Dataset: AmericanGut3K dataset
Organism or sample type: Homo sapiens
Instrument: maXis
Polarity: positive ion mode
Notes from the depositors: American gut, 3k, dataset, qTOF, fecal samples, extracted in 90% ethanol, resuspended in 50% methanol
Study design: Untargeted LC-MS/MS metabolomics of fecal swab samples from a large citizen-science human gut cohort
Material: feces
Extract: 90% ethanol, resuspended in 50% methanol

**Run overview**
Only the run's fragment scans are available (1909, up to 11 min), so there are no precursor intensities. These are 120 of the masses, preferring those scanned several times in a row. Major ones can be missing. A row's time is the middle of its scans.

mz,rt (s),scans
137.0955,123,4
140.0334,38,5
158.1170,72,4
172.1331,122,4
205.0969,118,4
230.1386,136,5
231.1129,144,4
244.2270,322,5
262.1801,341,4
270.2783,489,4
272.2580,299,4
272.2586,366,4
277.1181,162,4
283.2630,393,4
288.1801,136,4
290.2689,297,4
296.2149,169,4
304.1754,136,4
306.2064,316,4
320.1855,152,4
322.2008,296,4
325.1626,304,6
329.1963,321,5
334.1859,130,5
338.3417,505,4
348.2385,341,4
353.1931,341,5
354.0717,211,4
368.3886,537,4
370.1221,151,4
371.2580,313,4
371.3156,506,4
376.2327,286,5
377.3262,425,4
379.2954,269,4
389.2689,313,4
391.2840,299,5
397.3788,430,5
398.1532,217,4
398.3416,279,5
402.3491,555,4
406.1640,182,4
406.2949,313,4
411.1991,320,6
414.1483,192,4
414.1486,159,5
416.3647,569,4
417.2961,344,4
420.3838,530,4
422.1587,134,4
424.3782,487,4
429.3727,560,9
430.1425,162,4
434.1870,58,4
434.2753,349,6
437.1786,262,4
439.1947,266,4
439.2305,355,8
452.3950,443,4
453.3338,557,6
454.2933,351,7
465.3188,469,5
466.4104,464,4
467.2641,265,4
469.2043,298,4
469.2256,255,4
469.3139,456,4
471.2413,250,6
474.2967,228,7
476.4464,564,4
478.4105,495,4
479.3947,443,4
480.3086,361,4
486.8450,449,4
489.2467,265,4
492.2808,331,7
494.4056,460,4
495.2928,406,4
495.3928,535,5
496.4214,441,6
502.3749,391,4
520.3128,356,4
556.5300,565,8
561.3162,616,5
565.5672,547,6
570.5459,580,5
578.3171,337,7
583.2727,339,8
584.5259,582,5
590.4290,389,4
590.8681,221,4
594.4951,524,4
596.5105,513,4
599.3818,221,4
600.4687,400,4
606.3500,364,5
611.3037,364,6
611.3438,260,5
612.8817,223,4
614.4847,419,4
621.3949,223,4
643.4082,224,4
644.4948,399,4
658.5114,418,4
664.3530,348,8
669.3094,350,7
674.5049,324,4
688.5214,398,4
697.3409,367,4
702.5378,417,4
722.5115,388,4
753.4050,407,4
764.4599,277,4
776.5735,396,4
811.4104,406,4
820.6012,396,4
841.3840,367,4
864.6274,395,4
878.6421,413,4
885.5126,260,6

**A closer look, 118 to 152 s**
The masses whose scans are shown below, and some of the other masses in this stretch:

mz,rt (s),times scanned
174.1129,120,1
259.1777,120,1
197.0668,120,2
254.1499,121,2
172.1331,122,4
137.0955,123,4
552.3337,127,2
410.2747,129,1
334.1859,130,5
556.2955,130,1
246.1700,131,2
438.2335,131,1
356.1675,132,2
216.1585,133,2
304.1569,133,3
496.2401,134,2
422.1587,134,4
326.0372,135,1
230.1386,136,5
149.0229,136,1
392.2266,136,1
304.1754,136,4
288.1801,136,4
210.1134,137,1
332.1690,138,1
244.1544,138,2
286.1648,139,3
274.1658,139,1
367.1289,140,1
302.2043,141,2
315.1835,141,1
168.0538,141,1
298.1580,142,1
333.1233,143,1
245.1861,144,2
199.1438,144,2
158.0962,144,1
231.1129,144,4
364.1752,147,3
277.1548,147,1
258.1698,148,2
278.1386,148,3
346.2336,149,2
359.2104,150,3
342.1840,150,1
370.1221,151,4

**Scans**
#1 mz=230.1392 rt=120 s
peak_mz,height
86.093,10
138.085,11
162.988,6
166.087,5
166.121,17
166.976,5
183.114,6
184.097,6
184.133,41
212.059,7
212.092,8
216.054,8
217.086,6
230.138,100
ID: Ion C11H20NO4+, likely [M+H]+ of C11H19NO4; structure open.

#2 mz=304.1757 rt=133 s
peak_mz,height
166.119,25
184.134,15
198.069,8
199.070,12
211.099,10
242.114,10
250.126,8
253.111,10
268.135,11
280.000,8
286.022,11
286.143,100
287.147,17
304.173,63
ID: Ion formula C14H26NO6+; adduct and structure open. This scan alone may not settle the call.

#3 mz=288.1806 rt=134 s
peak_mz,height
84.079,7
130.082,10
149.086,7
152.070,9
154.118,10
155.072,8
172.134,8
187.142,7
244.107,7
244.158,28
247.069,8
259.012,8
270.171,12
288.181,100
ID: Ion formula probably C14H26NO5+. This scan alone may not settle the call.

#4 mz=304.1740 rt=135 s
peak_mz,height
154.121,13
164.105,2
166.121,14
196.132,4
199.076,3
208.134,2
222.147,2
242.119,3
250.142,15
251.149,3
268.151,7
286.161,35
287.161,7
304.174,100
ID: Losses from the precursor: 3 H2O to 250.142. Tentative formulas, best first: C12H27NNaO6+, score 0.09.

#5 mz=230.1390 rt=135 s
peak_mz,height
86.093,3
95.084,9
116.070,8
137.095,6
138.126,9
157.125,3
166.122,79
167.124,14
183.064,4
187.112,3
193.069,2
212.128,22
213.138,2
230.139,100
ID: Ion C11H20NO4+, likely [M+H]+ of C11H19NO4; structure open. (p = 0.90). Class: Carboxylic acids and derivatives. This scan alone may not settle the call.
Annotated peaks:
- m/z 230.139 C11H20NO4+ (precursor)
- m/z 212.128 C11H18NO3+
- m/z 166.122 C10H16NO+
- m/z 116.070 C5H10NO2+
- m/z 95.084 C7H11+

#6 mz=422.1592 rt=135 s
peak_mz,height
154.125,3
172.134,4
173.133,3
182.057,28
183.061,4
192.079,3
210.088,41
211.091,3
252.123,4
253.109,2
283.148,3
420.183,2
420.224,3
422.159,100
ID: Ion formula probably C19H25ClN5O4+. (p = 0.58).
Annotated peaks:
- m/z 422.159 C19H25ClN5O4+ (precursor)
- m/z 192.079 C8H15ClNO2+
- m/z 182.057 C6H13ClNO3+
- m/z 173.133 C13H17+
- m/z 172.134 C9H18NO2+
Structure candidates for C19H24ClN5O4 [M+H]+, most likely first:
- O=c1n(CCCN2CCN(c3ccc(O)c(Cl)c3)CC2)nc2n1C=CC(O)C2O: 38%
- other: 62%

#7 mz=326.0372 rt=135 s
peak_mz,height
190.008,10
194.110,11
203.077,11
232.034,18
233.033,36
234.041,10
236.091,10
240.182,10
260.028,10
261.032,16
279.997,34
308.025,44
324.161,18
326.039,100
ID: [M+H]+ of C11H11N5O3S2, probably Urothion, CSc1c(C(O)CO)sc2nc3nc(N)[nH]c(=O)c3nc12.

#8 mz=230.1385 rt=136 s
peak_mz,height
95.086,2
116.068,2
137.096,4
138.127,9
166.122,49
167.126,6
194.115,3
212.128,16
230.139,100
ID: Ion C11H20NO4+, likely [M+H]+ of C11H19NO4; structure open. This scan alone may not settle the call. (p = 0.91).
Annotated peaks:
- m/z 230.139 C11H20NO4+ (precursor)
- m/z 212.128 C11H18NO3+
- m/z 166.122 C10H16NO+
- m/z 138.127 C9H16N+
- m/z 137.096 C9H13O+
- m/z 95.086 C7H11+

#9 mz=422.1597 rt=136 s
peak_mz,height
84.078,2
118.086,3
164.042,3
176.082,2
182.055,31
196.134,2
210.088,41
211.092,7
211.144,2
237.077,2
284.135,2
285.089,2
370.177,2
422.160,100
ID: Ion formula probably C19H25ClN5O4+. (p = 0.58).
Annotated peaks:
- m/z 422.160 C19H25ClN5O4+ (precursor)
- m/z 211.144 C11H19N2O2+
- m/z 182.055 C7H8N3O3+
- m/z 176.082 C9H10N3O+
- m/z 118.086 C5H12NO2+
Structure candidates for C19H24ClN5O4 [M+H]+, most likely first:
- O=c1n(CCCN2CCN(c3ccc(O)c(Cl)c3)CC2)nc2n1C=CC(O)C2O: 20%
- other: 80%

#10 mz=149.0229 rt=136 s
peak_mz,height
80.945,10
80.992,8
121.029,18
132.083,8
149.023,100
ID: Ion formula C8H5O3+; adduct and structure open.

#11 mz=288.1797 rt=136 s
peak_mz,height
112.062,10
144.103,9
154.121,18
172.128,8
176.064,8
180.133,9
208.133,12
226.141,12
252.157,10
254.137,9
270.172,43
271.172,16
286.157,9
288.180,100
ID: Ion C14H26NO5+, likely [M+H]+ of C14H25NO5; structure open.

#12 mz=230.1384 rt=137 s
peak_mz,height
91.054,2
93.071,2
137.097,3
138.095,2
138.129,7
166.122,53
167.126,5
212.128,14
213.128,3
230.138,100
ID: Ion C11H20NO4+, likely [M+H]+ of C11H19NO4; structure open. (p = 0.90). Class: Carboxylic acids and derivatives. This scan alone may not settle the call.
Annotated peaks:
- m/z 230.138 C11H20NO4+ (precursor)
- m/z 212.128 C11H18NO3+
- m/z 166.122 C10H16NO+
- m/z 93.071 C7H9+

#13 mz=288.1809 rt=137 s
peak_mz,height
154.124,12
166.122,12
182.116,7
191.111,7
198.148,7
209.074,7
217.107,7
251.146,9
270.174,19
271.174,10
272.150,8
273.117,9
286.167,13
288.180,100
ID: Ion formula probably C14H26NO5+. This scan alone may not settle the call.

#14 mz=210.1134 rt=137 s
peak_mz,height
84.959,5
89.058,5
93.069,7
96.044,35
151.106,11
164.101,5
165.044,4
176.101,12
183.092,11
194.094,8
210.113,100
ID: Ion formula probably C11H16NO3+. This scan alone may not settle the call.

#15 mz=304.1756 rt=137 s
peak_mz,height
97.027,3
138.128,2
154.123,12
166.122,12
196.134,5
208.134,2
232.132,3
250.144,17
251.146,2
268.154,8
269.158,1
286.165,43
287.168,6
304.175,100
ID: Ion C14H26NO6+, likely [M+H]+ of C14H25NO6; structure open. (p = 1.00).
Annotated peaks:
- m/z 304.175 C14H26NO6+ (precursor)
- m/z 286.165 C14H24NO5+
- m/z 268.154 C14H22NO4+
- m/z 250.144 C14H20NO3+
- m/z 232.132 C14H18NO2+
- m/z 208.134 C12H18NO2+
- m/z 196.134 C11H18NO2+
- m/z 166.122 C10H16NO+
- m/z 154.123 C9H16NO+
Structure candidates for C14H25NO6 [M+H]+, most likely first:
- O=C(O)CC1(CNCC2(O)OCC(O)C2O)CCCCC1 (in silico): 14%
- CC(C)CC1CC(=O)N(CC2(O)OCC(O)C(O)C2O)C1: 3%
- other: 83%

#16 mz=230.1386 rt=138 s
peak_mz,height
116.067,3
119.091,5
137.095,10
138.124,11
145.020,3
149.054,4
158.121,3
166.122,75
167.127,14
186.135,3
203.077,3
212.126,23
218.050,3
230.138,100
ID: Ion C11H20NO4+, likely [M+H]+ of C11H19NO4; structure open. (p = 0.87). Class: Carboxylic acids and derivatives. This scan alone may not settle the call.
Annotated peaks:
- m/z 230.138 C11H20NO4+ (precursor)
- m/z 166.122 C10H16NO+

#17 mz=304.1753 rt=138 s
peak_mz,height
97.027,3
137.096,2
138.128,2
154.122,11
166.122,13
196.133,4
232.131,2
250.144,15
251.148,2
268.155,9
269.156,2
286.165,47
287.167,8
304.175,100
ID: Ion C14H26NO6+, likely [M+H]+ of C14H25NO6; structure open. (p = 1.00).
Annotated peaks:
- m/z 304.175 C14H26NO6+ (precursor)
- m/z 286.165 C14H24NO5+
- m/z 268.155 C14H22NO4+
- m/z 250.144 C14H20NO3+
- m/z 196.133 C11H18NO2+
- m/z 166.122 C10H16NO+
- m/z 154.122 C9H16NO+
- m/z 138.128 C9H16N+
- m/z 97.027 C5H5O2+
Structure candidates for C14H25NO6 [M+H]+, most likely first:
- O=C(O)CC1(CNCC2(O)OCC(O)C2O)CCCCC1 (in silico): 14%
- CC(C)CC1CC(=O)N(CC2(O)OCC(O)C(O)C2O)C1: 3%
- other: 83%

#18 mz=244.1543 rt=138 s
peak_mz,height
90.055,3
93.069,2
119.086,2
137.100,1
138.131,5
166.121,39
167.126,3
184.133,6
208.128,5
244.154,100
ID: Ion formula C12H22NO4+; adduct and structure open. (p = 0.90).
Annotated peaks:
- m/z 244.154 C12H22NO4+ (precursor)
- m/z 184.133 C10H18NO2+
- m/z 166.121 C10H16NO+
- m/z 119.086 C9H11+
- m/z 93.069 C7H9+
- m/z 90.055 C3H8NO2+

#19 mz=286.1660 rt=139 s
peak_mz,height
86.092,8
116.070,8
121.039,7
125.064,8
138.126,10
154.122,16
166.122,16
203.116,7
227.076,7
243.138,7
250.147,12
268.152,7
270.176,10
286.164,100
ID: Ion formula probably C14H24NO5+. This scan alone may not settle the call.

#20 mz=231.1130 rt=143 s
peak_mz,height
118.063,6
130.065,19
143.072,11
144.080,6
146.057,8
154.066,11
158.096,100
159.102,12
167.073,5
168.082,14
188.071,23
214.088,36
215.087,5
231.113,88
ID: [M+H]+ of C13H14N2O2, probably Tetrahydroharman-3-carboxylic acid, CC1NC(C(=O)O)Cc2c1[nH]c1ccccc21. (p = 0.72). Class: Harmala alkaloids.
Annotated peaks:
- m/z 231.113 C13H15N2O2+ (precursor)
- m/z 188.071 C11H10NO2+
- m/z 158.096 C11H12N+
- m/z 154.066 C11H8N+
- m/z 144.080 C10H10N+
- m/z 143.072 C10H9N+•
- m/z 130.065 C9H8N+ indolylmethyl (quinolinium)
Structure candidates for C13H14N2O2 [M+H]+, most likely first:
- Tetrahydroharman-3-carboxylic acid, CC1NC(C(=O)O)Cc2c1[nH]c1ccccc21: 72%
- other: 28%

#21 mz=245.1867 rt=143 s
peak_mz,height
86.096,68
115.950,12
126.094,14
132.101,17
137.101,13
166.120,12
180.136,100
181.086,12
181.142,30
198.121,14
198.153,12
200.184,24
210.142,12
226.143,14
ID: Ion formula C12H25N2O3+; adduct and structure open. This scan alone may not settle the call.

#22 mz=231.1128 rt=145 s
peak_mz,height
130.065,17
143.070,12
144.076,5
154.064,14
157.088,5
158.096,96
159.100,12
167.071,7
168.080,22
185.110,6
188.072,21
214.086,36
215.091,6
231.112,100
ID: C13H14N2O2, seen as [M+H]+. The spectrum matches Tetrahydroharman-3-carboxylic acid, CC1NC(C(=O)O)Cc2c1[nH]c1ccccc21 (MSI level 2). Regioisomers cannot be ruled out by MS2. Compound class: Alkaloids and derivatives / Harmala alkaloids.
Annotated peaks:
- m/z 231.112 C13H15N2O2+ (precursor)
- m/z 214.086 C13H12NO2+
- m/z 168.080 C12H10N+
- m/z 158.096 C11H12N+
- m/z 154.064 C11H8N+
- m/z 130.065 C9H8N+ indolylmethyl (quinolinium)

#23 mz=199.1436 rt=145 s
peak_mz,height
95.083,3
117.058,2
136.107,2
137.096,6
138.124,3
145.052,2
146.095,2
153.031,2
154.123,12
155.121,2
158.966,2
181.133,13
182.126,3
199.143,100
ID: Ion C10H19N2O2+, likely [M+H]+ of C10H18N2O2; structure open. (p = 0.72).
Annotated peaks:
- m/z 199.143 C10H19N2O2+ (precursor)
- m/z 181.133 C10H17N2O+
- m/z 154.123 C9H16NO+
- m/z 137.096 C9H13O+
- m/z 117.058 C8H7N+•

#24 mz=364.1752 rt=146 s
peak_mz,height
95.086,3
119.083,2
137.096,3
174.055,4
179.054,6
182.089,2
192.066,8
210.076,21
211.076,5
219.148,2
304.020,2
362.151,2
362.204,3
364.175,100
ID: Ion formula probably C19H26NO6+. (p = 0.58).
Annotated peaks:
- m/z 364.175 C19H26NO6+ (precursor)
- m/z 210.076 C10H12NO4+
- m/z 192.066 C10H10NO3+
- m/z 179.054 C6H11O6+
- m/z 174.055 C10H8NO2+
- m/z 137.096 C9H13O+

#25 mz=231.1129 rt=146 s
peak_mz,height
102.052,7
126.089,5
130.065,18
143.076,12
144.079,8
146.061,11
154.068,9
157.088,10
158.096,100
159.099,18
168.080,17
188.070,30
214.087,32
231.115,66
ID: Fragments with one fitting formula: 158.096 C11H12N+, 130.065 C9H8N+. Commonly read as 130.065 (indole methylene), though other structures fit.

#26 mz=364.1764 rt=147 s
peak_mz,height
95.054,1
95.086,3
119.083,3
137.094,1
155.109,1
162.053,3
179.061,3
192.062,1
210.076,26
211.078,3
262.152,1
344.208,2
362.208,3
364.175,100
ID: Ion formula probably C19H26NO6+. This scan alone may not settle the call. (p = 0.57).
Annotated peaks:
- m/z 364.175 C19H26NO6+ (precursor)
- m/z 210.076 C10H12NO4+
- m/z 95.086 C7H11+

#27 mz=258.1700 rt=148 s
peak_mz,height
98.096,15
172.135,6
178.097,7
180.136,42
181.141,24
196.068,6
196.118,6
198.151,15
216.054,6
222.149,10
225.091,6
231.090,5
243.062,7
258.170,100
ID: Ion formula probably C13H24NO4+. This scan alone may not settle the call.

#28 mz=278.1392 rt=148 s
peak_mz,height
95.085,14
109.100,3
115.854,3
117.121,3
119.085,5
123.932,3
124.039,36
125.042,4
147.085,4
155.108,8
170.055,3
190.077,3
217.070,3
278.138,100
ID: Ion C15H20NO4+, likely [M+H]+ of C15H19NO4; structure open. (p = 0.83).
Annotated peaks:
- m/z 278.138 C15H20NO4+ (precursor)
- m/z 124.039 C6H6NO2+
- m/z 119.085 C9H11+
- m/z 95.085 C7H11+

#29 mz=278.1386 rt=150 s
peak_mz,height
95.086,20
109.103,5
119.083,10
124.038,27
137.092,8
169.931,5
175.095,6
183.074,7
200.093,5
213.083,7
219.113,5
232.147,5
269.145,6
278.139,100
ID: Ion formula probably C15H20NO4+. This scan alone may not settle the call.

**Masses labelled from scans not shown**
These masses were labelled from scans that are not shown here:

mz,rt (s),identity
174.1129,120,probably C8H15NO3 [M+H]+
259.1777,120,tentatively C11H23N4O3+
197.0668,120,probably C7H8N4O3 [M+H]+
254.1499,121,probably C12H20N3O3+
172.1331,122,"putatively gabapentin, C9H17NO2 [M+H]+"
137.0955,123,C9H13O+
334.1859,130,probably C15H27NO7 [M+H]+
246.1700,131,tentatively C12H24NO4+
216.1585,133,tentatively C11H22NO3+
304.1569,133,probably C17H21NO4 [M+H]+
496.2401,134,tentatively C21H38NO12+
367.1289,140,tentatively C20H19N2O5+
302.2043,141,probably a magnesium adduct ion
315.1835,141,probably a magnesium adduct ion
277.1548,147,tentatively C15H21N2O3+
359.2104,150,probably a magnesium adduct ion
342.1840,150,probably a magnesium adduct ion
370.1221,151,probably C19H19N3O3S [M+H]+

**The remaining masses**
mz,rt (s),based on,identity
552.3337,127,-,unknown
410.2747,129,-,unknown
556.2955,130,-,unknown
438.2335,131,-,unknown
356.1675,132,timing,probably [M+Na]+ of the molecule that gives 334.1859 (C15H27NO7)
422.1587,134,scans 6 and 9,tentatively C19H25ClN5O4+
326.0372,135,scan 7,"likely Urothion, C11H11N5O3S2 [M+H]+"
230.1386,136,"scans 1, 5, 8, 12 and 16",probably C11H19NO4 [M+H]+
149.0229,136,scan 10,probably C8H5O3+
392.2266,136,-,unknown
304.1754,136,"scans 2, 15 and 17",probably C14H25NO6 [M+H]+
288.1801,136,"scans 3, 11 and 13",probably C14H25NO5 [M+H]+
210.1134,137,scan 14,tentatively C11H16NO3+
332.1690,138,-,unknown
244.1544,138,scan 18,C12H22NO4+
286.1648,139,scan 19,tentatively C14H24NO5+
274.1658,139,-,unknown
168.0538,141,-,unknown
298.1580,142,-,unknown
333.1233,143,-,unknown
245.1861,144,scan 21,probably C12H25N2O3+
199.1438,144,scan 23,probably C10H18N2O2 [M+H]+
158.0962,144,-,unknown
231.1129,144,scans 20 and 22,"likely Tetrahydroharman-3-carboxylic acid, C13H14N2O2 [M+H]+"
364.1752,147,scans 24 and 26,tentatively C19H26NO6+
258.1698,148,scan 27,tentatively C13H24NO4+
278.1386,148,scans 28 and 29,probably C15H19NO4 [M+H]+
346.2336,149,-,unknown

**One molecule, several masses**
- At 130 s, 2 masses probably come from one molecule, C15H27NO7: 334.1859 [M+H]+ and 356.1675 [M+Na]+.